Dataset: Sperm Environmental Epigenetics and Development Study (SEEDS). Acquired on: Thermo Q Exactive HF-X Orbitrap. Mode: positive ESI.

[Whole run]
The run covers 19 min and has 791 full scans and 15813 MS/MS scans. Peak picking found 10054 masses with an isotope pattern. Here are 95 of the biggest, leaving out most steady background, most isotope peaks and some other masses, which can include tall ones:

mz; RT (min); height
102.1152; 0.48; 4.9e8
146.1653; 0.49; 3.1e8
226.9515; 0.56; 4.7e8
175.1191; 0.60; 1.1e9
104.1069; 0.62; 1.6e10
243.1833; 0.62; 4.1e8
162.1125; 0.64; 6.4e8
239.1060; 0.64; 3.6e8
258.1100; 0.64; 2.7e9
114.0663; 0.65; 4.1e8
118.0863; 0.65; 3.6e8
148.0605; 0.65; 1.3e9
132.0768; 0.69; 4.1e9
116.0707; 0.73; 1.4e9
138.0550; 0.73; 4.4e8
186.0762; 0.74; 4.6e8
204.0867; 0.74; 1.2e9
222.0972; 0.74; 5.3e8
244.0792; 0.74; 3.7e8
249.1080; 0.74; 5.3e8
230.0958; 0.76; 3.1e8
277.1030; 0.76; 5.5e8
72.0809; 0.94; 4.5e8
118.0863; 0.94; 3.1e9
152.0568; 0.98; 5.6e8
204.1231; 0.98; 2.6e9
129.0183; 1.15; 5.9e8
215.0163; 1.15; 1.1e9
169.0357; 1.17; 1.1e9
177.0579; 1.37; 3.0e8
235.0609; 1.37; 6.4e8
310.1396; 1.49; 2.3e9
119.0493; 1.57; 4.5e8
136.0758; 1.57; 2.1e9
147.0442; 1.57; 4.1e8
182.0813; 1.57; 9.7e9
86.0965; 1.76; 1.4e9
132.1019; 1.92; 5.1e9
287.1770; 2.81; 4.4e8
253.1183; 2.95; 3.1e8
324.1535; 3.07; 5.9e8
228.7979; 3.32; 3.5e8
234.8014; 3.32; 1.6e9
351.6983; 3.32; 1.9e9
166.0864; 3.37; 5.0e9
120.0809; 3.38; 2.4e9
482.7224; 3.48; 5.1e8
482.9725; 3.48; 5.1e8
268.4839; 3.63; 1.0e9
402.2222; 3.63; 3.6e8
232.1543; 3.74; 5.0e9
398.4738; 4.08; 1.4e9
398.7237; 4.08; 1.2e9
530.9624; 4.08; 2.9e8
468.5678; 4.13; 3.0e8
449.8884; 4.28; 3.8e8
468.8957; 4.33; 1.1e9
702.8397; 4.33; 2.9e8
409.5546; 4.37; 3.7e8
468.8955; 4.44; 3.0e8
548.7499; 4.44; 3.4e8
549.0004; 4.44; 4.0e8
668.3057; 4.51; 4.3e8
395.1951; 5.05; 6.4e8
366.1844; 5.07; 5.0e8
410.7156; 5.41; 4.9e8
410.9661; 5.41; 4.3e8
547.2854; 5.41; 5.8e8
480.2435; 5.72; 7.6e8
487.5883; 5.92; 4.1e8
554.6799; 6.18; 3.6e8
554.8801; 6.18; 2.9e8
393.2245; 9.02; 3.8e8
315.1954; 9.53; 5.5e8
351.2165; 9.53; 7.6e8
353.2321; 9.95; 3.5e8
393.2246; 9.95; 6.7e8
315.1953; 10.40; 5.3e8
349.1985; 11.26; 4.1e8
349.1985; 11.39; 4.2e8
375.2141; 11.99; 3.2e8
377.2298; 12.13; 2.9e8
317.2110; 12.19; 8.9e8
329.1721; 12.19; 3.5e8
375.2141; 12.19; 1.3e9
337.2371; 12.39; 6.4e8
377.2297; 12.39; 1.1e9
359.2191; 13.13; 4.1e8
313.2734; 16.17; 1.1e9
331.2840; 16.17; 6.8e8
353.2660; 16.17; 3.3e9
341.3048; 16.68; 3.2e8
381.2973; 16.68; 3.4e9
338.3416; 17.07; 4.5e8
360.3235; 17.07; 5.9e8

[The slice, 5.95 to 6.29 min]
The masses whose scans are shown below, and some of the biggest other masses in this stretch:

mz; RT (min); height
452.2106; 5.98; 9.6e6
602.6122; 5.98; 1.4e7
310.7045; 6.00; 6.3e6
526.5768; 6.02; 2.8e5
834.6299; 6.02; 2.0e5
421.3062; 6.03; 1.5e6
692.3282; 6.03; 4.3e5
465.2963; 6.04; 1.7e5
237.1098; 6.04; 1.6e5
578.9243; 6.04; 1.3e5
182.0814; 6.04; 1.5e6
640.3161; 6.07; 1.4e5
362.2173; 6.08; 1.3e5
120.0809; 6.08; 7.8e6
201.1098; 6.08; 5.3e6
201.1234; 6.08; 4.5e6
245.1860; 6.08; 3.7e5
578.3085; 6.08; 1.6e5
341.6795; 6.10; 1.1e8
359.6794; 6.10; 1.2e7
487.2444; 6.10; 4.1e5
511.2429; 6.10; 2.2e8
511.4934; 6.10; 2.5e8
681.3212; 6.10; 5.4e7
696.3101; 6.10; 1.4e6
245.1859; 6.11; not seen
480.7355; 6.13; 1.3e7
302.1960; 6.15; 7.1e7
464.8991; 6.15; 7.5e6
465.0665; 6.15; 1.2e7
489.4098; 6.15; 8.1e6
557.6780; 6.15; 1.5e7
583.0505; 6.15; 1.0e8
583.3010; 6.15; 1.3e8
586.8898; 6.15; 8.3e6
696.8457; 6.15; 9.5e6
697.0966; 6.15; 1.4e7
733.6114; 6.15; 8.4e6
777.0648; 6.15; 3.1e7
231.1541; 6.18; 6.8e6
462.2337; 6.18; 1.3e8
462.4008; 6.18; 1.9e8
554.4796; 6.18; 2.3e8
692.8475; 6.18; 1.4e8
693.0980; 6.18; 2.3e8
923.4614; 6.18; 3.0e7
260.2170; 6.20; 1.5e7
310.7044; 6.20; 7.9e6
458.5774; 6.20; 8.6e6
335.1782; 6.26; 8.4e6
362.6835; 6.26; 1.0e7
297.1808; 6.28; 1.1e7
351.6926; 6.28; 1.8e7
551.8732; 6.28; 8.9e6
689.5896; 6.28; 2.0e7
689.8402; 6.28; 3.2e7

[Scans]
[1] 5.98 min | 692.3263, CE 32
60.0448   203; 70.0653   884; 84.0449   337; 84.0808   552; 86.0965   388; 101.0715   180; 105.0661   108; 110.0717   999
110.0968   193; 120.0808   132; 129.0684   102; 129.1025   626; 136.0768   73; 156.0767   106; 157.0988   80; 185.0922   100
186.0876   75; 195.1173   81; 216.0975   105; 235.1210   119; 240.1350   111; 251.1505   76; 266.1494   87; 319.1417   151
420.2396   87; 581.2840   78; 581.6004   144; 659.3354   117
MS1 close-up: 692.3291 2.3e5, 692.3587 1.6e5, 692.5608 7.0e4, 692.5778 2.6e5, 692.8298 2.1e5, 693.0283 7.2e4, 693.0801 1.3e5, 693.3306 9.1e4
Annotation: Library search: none. Formula: undetermined. Low-mass fragments fit 156.0767 C6H10N3O2+, 129.1025 C6H13N2O+, 120.0808 C8H10N+, 110.0968 C7H12N+, 110.0717 C5H8N3+, 105.0661 C3H9N2O2+, 101.0715 C4H9N2O+, 86.0965 C5H12N+, 84.0808 C5H10N+, 84.0449 C4H6NO+, 70.0653 C4H8N+, 60.0448 C2H6NO+. Commonly read as 110.0717 (histidine immonium), 86.0965 (leucine or isoleucine immonium), 84.0808 (lysine or pipecolate immonium), though other structures fit. The spectrum may be mixed.

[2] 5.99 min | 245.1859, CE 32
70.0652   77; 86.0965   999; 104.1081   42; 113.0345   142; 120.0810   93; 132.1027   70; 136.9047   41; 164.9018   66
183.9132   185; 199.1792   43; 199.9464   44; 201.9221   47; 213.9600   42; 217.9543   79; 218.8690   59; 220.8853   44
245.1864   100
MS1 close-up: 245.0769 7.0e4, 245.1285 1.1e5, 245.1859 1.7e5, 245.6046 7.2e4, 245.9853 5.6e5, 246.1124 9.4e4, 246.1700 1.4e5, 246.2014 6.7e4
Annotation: Likely formula C12H24N2O3 ([M+H]+, ion C12H25N2O3+). Likely class: Carboxylic acids and derivatives. The spectrum may be mixed.
Ranked candidates for C12H24N2O3 [M+H]+:
- Leucylleucine, CC(C)CC(N)C(=O)NC(CC(C)C)C(=O)O: 0.29
- H-Leu-Ile-OH, CCC(C)C(NC(=O)C(N)CC(C)C)C(=O)O: 0.08
- H-Ile-Leu-OH, CCC(C)C(N)C(=O)NC(CC(C)C)C(=O)O: 0.04
- something else: 0.59
Annotated peaks:
- 70.0652 C4H8N+
- 86.0965 C5H12N+
- 104.1081 C5H14NO+
- 113.0345 C4H5N2O2+
- 120.0810 C8H10N+
- 132.1027 C6H14NO2+
- 245.1864 precursor

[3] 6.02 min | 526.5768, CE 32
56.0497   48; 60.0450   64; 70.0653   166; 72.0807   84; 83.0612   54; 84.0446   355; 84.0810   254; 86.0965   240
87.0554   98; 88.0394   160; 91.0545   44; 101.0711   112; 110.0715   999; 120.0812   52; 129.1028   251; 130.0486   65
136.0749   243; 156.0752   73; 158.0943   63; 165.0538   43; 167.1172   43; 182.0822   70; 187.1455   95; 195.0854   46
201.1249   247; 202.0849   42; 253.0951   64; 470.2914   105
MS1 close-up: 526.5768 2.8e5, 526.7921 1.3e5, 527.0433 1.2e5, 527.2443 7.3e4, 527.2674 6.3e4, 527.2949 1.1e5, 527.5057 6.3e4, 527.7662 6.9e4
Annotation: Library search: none. Formula: undetermined. Low-mass fragments fit 129.1028 C6H13N2O+, 120.0812 C8H10N+, 110.0715 C5H8N3+, 101.0711 C4H9N2O+, 88.0394 C3H6NO2+, 87.0554 C3H7N2O+, 86.0965 C5H12N+, 84.0810 C5H10N+, 84.0446 C4H6NO+, 72.0807 C4H10N+, 70.0653 C4H8N+. Commonly read as 110.0715 (histidine immonium), 86.0965 (leucine or isoleucine immonium), 84.0810 (lysine or pipecolate immonium), though other structures fit. The spectrum may be mixed.

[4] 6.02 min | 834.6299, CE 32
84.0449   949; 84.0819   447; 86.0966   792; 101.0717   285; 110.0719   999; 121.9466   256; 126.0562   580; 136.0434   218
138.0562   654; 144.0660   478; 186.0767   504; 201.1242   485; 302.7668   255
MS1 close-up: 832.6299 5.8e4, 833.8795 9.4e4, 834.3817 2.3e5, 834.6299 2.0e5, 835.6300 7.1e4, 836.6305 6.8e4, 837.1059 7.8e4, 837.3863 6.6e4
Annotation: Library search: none. Formula: undetermined. Low-mass fragments fit 144.0660 C6H10NO3+, 86.0966 C5H12N+, 84.0449 C4H6NO+. Commonly read as 86.0966 (leucine or isoleucine immonium), 84.0449 (glutamate or glutamine fragment), though other structures fit. The spectrum may be mixed.

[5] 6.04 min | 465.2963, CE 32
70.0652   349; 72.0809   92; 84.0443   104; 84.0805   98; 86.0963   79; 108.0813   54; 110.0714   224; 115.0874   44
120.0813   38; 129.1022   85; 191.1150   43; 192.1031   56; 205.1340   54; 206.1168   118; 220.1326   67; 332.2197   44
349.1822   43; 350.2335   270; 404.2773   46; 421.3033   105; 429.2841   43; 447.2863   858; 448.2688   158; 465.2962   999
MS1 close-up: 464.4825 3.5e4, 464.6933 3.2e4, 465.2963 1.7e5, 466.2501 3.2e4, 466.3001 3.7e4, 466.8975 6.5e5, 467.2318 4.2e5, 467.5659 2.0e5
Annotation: Ion formula probably C25H41N2O6+.
Annotated peaks:
- 70.0652 C4H8N+
- 72.0809 C4H10N+
- 84.0443 C4H6NO+
- 84.0805 C5H10N+
- 86.0963 C5H12N+
- 108.0813 C7H10N+
- 115.0874 C5H11N2O+
- 120.0813 C8H10N+
- 129.1022 C6H13N2O+
- 192.1031 C11H14NO2+
- 205.1340 C12H17N2O+
- 220.1326 C13H18NO2+
- 350.2335 C20H32NO4+
- 447.2863 C25H39N2O5+ loss of H2O
- 448.2688 C25H38NO6+ loss of NH3
- 465.2962 precursor

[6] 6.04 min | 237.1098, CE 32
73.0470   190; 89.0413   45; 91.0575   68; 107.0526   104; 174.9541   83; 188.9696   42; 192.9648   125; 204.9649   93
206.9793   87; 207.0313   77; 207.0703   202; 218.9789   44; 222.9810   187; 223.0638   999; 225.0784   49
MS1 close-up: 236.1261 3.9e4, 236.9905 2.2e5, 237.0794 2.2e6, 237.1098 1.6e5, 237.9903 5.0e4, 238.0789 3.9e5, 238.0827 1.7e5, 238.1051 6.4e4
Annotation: Composition C11H18NaO4+; not identified further. Another ion of the same compound would help confirm this. The spectrum may be mixed.

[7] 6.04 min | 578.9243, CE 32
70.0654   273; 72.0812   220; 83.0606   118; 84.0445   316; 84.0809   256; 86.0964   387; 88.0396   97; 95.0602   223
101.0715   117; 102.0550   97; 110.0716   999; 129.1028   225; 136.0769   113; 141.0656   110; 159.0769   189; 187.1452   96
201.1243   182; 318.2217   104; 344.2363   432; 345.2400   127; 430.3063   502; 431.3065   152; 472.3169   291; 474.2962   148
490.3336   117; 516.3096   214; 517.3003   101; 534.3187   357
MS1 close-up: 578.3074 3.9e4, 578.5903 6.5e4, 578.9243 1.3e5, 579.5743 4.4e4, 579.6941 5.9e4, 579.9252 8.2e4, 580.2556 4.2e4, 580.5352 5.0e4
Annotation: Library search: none. Formula: undetermined. Low-mass fragments fit 159.0769 C6H11N2O3+, 141.0656 C6H9N2O2+, 129.1028 C6H13N2O+, 110.0716 C5H8N3+, 102.0550 C4H8NO2+, 101.0715 C4H9N2O+, 95.0602 C5H7N2+, 88.0396 C3H6NO2+, 86.0964 C5H12N+, 84.0809 C5H10N+, 84.0445 C4H6NO+, 83.0606 C4H7N2+, 72.0812 C4H10N+, 70.0654 C4H8N+. Commonly read as 110.0716 (histidine immonium), 86.0964 (leucine or isoleucine immonium), 84.0809 (lysine or pipecolate immonium), though other structures fit. The spectrum may be mixed.

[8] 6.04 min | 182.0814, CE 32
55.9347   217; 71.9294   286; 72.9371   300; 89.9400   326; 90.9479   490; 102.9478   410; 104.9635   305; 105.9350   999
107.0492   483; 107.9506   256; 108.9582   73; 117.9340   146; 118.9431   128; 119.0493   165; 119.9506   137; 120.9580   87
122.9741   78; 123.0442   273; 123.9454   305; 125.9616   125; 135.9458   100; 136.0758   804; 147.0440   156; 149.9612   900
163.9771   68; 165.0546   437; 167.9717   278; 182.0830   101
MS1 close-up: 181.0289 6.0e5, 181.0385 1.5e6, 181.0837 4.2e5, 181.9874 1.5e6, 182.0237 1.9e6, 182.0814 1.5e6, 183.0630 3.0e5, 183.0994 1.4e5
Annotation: Likely formula C9H11NO3 ([M+H]+, ion C9H12NO3+). Some main peaks are unassigned, so the spectrum may be mixed. The spectrum may be mixed.

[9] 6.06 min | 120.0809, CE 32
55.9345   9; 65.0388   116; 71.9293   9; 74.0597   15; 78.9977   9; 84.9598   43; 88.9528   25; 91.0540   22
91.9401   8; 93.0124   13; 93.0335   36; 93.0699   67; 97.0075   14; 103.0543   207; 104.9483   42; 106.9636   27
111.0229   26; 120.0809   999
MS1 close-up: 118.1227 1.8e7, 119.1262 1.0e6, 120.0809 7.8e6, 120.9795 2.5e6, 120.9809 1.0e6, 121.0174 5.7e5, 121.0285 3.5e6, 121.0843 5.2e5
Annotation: Composition C8H10N+; not identified further. This scan alone may not settle the call.
Annotated peaks:
- 65.0388 C5H5+ loss of C3H5N
- 91.0540 C7H7+ loss of CH3N
- 93.0699 C7H9+ loss of HCN
- 103.0543 C8H7+ loss of NH3
- 120.0809 precursor

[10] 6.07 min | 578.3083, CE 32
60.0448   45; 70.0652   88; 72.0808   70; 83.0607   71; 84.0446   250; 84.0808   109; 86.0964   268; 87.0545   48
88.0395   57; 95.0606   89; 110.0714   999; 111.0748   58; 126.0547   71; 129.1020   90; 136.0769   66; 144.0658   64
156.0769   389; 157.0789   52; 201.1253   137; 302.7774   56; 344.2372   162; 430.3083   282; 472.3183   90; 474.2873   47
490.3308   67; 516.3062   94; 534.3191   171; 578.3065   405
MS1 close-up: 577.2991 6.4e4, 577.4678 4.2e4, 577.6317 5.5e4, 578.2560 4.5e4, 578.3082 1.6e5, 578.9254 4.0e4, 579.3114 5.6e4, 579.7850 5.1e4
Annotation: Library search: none. Formula: undetermined. Losses from the precursor: CO2 to 534.3191. Low-mass fragments fit 156.0769 C6H10N3O2+, 144.0658 C6H10NO3+, 129.1020 C6H13N2O+, 126.0547 C6H8NO2+, 110.0714 C5H8N3+, 95.0606 C5H7N2+, 88.0395 C3H6NO2+, 86.0964 C5H12N+, 84.0808 C5H10N+, 84.0446 C4H6NO+, 83.0607 C4H7N2+, 72.0808 C4H10N+, 70.0652 C4H8N+. Commonly read as 110.0714 (histidine immonium), 86.0964 (leucine or isoleucine immonium), 84.0446 (glutamate or glutamine fragment), though other structures fit.

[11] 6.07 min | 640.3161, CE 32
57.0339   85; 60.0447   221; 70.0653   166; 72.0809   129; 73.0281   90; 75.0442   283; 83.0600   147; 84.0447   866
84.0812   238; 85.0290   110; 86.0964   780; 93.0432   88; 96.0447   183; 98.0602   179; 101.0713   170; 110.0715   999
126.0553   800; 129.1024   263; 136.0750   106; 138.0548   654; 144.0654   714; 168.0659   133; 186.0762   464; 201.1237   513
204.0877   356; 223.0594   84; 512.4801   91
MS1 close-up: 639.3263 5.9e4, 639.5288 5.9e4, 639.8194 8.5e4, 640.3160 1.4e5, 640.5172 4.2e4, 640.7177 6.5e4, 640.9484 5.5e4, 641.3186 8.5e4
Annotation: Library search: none. Tentative formulas, best first: C33H46N5O6S+, score 0.11. Low-mass fragments fit 168.0659 C8H10NO3+, 144.0654 C6H10NO3+, 138.0548 C7H8NO2+, 129.1024 C6H13N2O+, 126.0553 C6H8NO2+, 110.0715 C5H8N3+, 101.0713 C4H9N2O+, 98.0602 C5H8NO+, 96.0447 C5H6NO+, 86.0964 C5H12N+, 85.0290 C4H5O2+, 84.0812 C5H10N+, 84.0447 C4H6NO+, 83.0600 C4H7N2+, 75.0442 C3H7O2+, 73.0281 C3H5O2+, 72.0809 C4H10N+, 70.0653 C4H8N+, 60.0447 C2H6NO+, 57.0339 C3H5O+. Commonly read as 110.0715 (histidine immonium), 86.0964 (leucine or isoleucine immonium), 84.0812 (lysine or pipecolate immonium), though other structures fit. The spectrum may be mixed.

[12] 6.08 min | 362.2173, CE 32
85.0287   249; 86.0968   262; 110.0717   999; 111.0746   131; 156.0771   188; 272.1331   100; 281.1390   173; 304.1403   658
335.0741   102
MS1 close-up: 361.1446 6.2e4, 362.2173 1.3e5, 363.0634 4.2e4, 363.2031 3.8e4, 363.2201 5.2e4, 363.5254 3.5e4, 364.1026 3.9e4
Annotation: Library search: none. Formula: undetermined. Low-mass fragments fit 156.0771 C6H10N3O2+, 110.0717 C5H8N3+, 86.0968 C5H12N+, 85.0287 C4H5O2+. Commonly read as 110.0717 (histidine immonium), 86.0968 (leucine or isoleucine immonium), though other structures fit.

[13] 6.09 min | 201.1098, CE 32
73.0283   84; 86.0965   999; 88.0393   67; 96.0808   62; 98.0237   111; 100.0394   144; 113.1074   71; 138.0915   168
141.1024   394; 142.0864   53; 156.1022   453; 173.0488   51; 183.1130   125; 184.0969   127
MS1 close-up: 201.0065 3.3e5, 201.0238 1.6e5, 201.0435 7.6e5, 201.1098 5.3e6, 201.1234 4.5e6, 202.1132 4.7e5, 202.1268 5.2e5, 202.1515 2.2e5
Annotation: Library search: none. Formula: undetermined. Low-mass fragments fit 156.1022 C8H14NO2+, 142.0864 C7H12NO2+, 141.1024 C7H13N2O+, 96.0808 C6H10N+. The spectrum may be mixed.

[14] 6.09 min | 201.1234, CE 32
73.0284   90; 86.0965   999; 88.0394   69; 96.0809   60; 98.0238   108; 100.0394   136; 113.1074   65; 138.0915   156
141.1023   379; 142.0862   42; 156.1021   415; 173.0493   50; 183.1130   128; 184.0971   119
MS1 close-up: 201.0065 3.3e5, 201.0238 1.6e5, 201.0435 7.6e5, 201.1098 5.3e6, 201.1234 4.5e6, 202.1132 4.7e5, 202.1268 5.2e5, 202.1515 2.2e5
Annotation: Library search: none. Tentative formulas, best first: C9H17N2O3+, score 0.98. The first would be C9H16N2O3 as [M+H]+. Assuming C9H17N2O3+: assigned ions: 184.0971 C9H14NO3+, 183.1130 C9H15N2O2+, 156.1021 C8H14NO2+, 142.0862 C7H12NO2+, 141.1023 C7H13N2O+, 138.0915 C8H12NO+, 113.1074 C6H13N2+, 100.0394 C4H6NO2+, 98.0238 C4H4NO2+, 96.0809 C6H10N+, 88.0394 C3H6NO2+, 86.0965 C5H12N+, 73.0284 C3H5O2+. Losses from the precursor: CH3NO to 156.1021, C2H4O2 to 141.1023. The spectrum may be mixed.

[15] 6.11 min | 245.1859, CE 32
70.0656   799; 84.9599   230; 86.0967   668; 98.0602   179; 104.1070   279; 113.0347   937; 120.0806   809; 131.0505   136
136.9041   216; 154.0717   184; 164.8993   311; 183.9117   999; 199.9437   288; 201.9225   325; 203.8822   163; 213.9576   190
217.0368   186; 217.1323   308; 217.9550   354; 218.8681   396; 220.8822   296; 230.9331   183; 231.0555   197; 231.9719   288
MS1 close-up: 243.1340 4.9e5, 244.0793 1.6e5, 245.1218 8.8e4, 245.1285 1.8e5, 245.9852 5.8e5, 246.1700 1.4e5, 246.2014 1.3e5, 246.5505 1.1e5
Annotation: Likely formula C12H24N2O3 ([M+H]+, ion C12H25N2O3+). Some main peaks are unassigned, so the spectrum may be mixed.

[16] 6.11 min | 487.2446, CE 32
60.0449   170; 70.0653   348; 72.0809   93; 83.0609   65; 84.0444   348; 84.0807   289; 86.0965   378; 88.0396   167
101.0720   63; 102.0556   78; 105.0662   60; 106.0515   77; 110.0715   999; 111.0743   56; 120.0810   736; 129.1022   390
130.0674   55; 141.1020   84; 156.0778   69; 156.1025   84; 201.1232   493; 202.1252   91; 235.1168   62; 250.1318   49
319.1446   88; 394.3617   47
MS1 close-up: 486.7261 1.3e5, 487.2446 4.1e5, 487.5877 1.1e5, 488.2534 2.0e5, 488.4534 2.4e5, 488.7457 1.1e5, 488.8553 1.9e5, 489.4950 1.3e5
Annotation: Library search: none. Formula: undetermined. Low-mass fragments fit 156.1025 C8H14NO2+, 141.1020 C7H13N2O+, 129.1022 C6H13N2O+, 120.0810 C8H10N+, 110.0715 C5H8N3+, 105.0662 C3H9N2O2+, 102.0556 C4H8NO2+, 88.0396 C3H6NO2+, 86.0965 C5H12N+, 84.0807 C5H10N+, 84.0444 C4H6NO+, 83.0609 C4H7N2+, 72.0809 C4H10N+, 70.0653 C4H8N+, 60.0449 C2H6NO+. Commonly read as 120.0810 (phenylalanine immonium), 110.0715 (histidine immonium), 86.0965 (leucine or isoleucine immonium), though other structures fit.

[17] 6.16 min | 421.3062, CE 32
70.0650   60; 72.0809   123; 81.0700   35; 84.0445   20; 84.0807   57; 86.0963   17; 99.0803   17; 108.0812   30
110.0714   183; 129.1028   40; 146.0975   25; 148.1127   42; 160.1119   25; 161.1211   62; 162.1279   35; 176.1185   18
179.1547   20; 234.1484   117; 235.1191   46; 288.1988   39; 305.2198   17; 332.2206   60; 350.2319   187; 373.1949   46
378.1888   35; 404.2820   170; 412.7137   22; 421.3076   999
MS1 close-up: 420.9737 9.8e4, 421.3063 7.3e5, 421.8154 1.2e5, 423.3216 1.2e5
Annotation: Ion formula probably C24H41N2O4+.
Annotated peaks:
- 70.0650 C4H8N+
- 72.0809 C4H10N+
- 81.0700 C6H9+
- 84.0445 C4H6NO+
- 84.0807 C5H10N+
- 86.0963 C5H12N+
- 99.0803 C6H11O+
- 108.0812 C7H10N+
- 129.1028 C6H13N2O+
- 146.0975 C10H12N+
- 148.1127 C10H14N+
- 160.1119 C11H14N+
- 162.1279 C11H16N+
- 179.1547 C11H19N2+
- 234.1484 C14H20NO2+
- 350.2319 C20H32NO4+ loss of C4H9N
- 421.3076 precursor

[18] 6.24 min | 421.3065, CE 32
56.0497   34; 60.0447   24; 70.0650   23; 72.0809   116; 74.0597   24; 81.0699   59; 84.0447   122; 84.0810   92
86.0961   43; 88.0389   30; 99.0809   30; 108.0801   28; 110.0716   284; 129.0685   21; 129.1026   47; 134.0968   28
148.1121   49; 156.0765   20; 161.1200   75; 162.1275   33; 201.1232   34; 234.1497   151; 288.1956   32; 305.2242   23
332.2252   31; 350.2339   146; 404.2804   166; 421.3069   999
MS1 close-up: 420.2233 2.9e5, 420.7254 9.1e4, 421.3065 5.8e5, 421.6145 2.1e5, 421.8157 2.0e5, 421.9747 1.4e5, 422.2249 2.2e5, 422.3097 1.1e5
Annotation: Ion formula probably C24H41N2O4+. The spectrum may be mixed.
Annotated peaks:
- 56.0497 C3H6N+
- 60.0447 C2H6NO+
- 70.0650 C4H8N+
- 72.0809 C4H10N+
- 74.0597 C3H8NO+
- 81.0699 C6H9+
- 84.0447 C4H6NO+
- 84.0810 C5H10N+
- 86.0961 C5H12N+
- 88.0389 C3H6NO2+
- 99.0809 C6H11O+
- 108.0801 C7H10N+
- 129.1026 C6H13N2O+
- 134.0968 C9H12N+
- 148.1121 C10H14N+
- 161.1200 C11H15N+•
- 162.1275 C11H16N+
- 201.1232 C9H17N2O3+
- 234.1497 C14H20NO2+
- 288.1956 C18H26NO2+
- 350.2339 C20H32NO4+ loss of C4H9N
- 404.2804 C24H38NO4+ loss of NH3
- 421.3069 precursor

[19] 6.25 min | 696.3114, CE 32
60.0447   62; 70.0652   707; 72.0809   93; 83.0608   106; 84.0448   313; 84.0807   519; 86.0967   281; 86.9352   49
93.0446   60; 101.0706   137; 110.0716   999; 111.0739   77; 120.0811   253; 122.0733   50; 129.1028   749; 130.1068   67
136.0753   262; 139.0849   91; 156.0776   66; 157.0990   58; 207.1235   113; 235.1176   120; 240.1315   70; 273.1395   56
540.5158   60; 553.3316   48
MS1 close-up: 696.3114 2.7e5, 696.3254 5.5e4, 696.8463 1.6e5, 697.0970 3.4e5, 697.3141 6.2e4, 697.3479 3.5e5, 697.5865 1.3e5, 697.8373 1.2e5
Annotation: Likely formula C32H41N9O9 ([M+H]+, ion C32H42N9O9+). Likely class: Polypeptides. This scan alone may not settle the call.
Ranked candidates for C32H41N9O9 [M+H]+:
- NC(=O)CCC(NC(=O)CNC(=O)C(Cc1cnc[nH]1)NC(=O)C1CCCN1C(=O)C(Cc1ccccc1)NC(=O)C1CCC(=O)N1)C(=O)O (in silico): 0.19
- something else: 0.81
Annotated peaks:
- 60.0447 C2H6NO+
- 70.0652 C4H8N+
- 72.0809 C4H10N+
- 83.0608 C4H7N2+
- 84.0448 C4H6NO+
- 84.0807 C5H10N+
- 86.0967 C5H12N+
- 93.0446 C5H5N2+
- 101.0706 C4H9N2O+
- 110.0716 C5H8N3+
- 120.0811 C8H10N+
- 129.1028 C6H13N2O+
- 136.0753 C8H10NO+
- 156.0776 C6H10N3O2+
- 235.1176 C10H19O6+

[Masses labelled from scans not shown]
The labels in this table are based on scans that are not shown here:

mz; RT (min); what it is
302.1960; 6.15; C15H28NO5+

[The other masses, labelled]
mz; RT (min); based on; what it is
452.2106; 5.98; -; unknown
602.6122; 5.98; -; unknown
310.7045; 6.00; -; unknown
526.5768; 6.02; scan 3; unknown
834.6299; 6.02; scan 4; unknown
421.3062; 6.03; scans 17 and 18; tentatively C24H41N2O4+
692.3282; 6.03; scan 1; unknown
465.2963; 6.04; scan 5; tentatively C25H41N2O6+
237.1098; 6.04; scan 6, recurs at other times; probably C11H18NaO4+ (the spectrum may be mixed) (perhaps background, or a peak's tail)
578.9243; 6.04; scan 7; unknown
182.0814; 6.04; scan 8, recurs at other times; probably C9H11NO3 [M+H]+ (the spectrum may be mixed) (perhaps background, or a peak's tail)
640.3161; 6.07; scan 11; unknown
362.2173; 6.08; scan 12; unknown
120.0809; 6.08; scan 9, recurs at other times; probably C8H10N+ (perhaps background, or a peak's tail)
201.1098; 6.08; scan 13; unknown
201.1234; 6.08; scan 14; unknown
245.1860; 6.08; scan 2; probably C12H24N2O3 [M+H]+ (the spectrum may be mixed)
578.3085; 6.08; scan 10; unknown
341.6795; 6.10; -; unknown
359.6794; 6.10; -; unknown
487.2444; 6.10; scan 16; unknown
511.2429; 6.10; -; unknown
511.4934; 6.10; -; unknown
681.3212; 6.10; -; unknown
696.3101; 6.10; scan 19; probably C32H41N9O9 [M+H]+
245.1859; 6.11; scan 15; probably C12H24N2O3 [M+H]+ (the spectrum may be mixed) (not in the survey scan, so doubtful)
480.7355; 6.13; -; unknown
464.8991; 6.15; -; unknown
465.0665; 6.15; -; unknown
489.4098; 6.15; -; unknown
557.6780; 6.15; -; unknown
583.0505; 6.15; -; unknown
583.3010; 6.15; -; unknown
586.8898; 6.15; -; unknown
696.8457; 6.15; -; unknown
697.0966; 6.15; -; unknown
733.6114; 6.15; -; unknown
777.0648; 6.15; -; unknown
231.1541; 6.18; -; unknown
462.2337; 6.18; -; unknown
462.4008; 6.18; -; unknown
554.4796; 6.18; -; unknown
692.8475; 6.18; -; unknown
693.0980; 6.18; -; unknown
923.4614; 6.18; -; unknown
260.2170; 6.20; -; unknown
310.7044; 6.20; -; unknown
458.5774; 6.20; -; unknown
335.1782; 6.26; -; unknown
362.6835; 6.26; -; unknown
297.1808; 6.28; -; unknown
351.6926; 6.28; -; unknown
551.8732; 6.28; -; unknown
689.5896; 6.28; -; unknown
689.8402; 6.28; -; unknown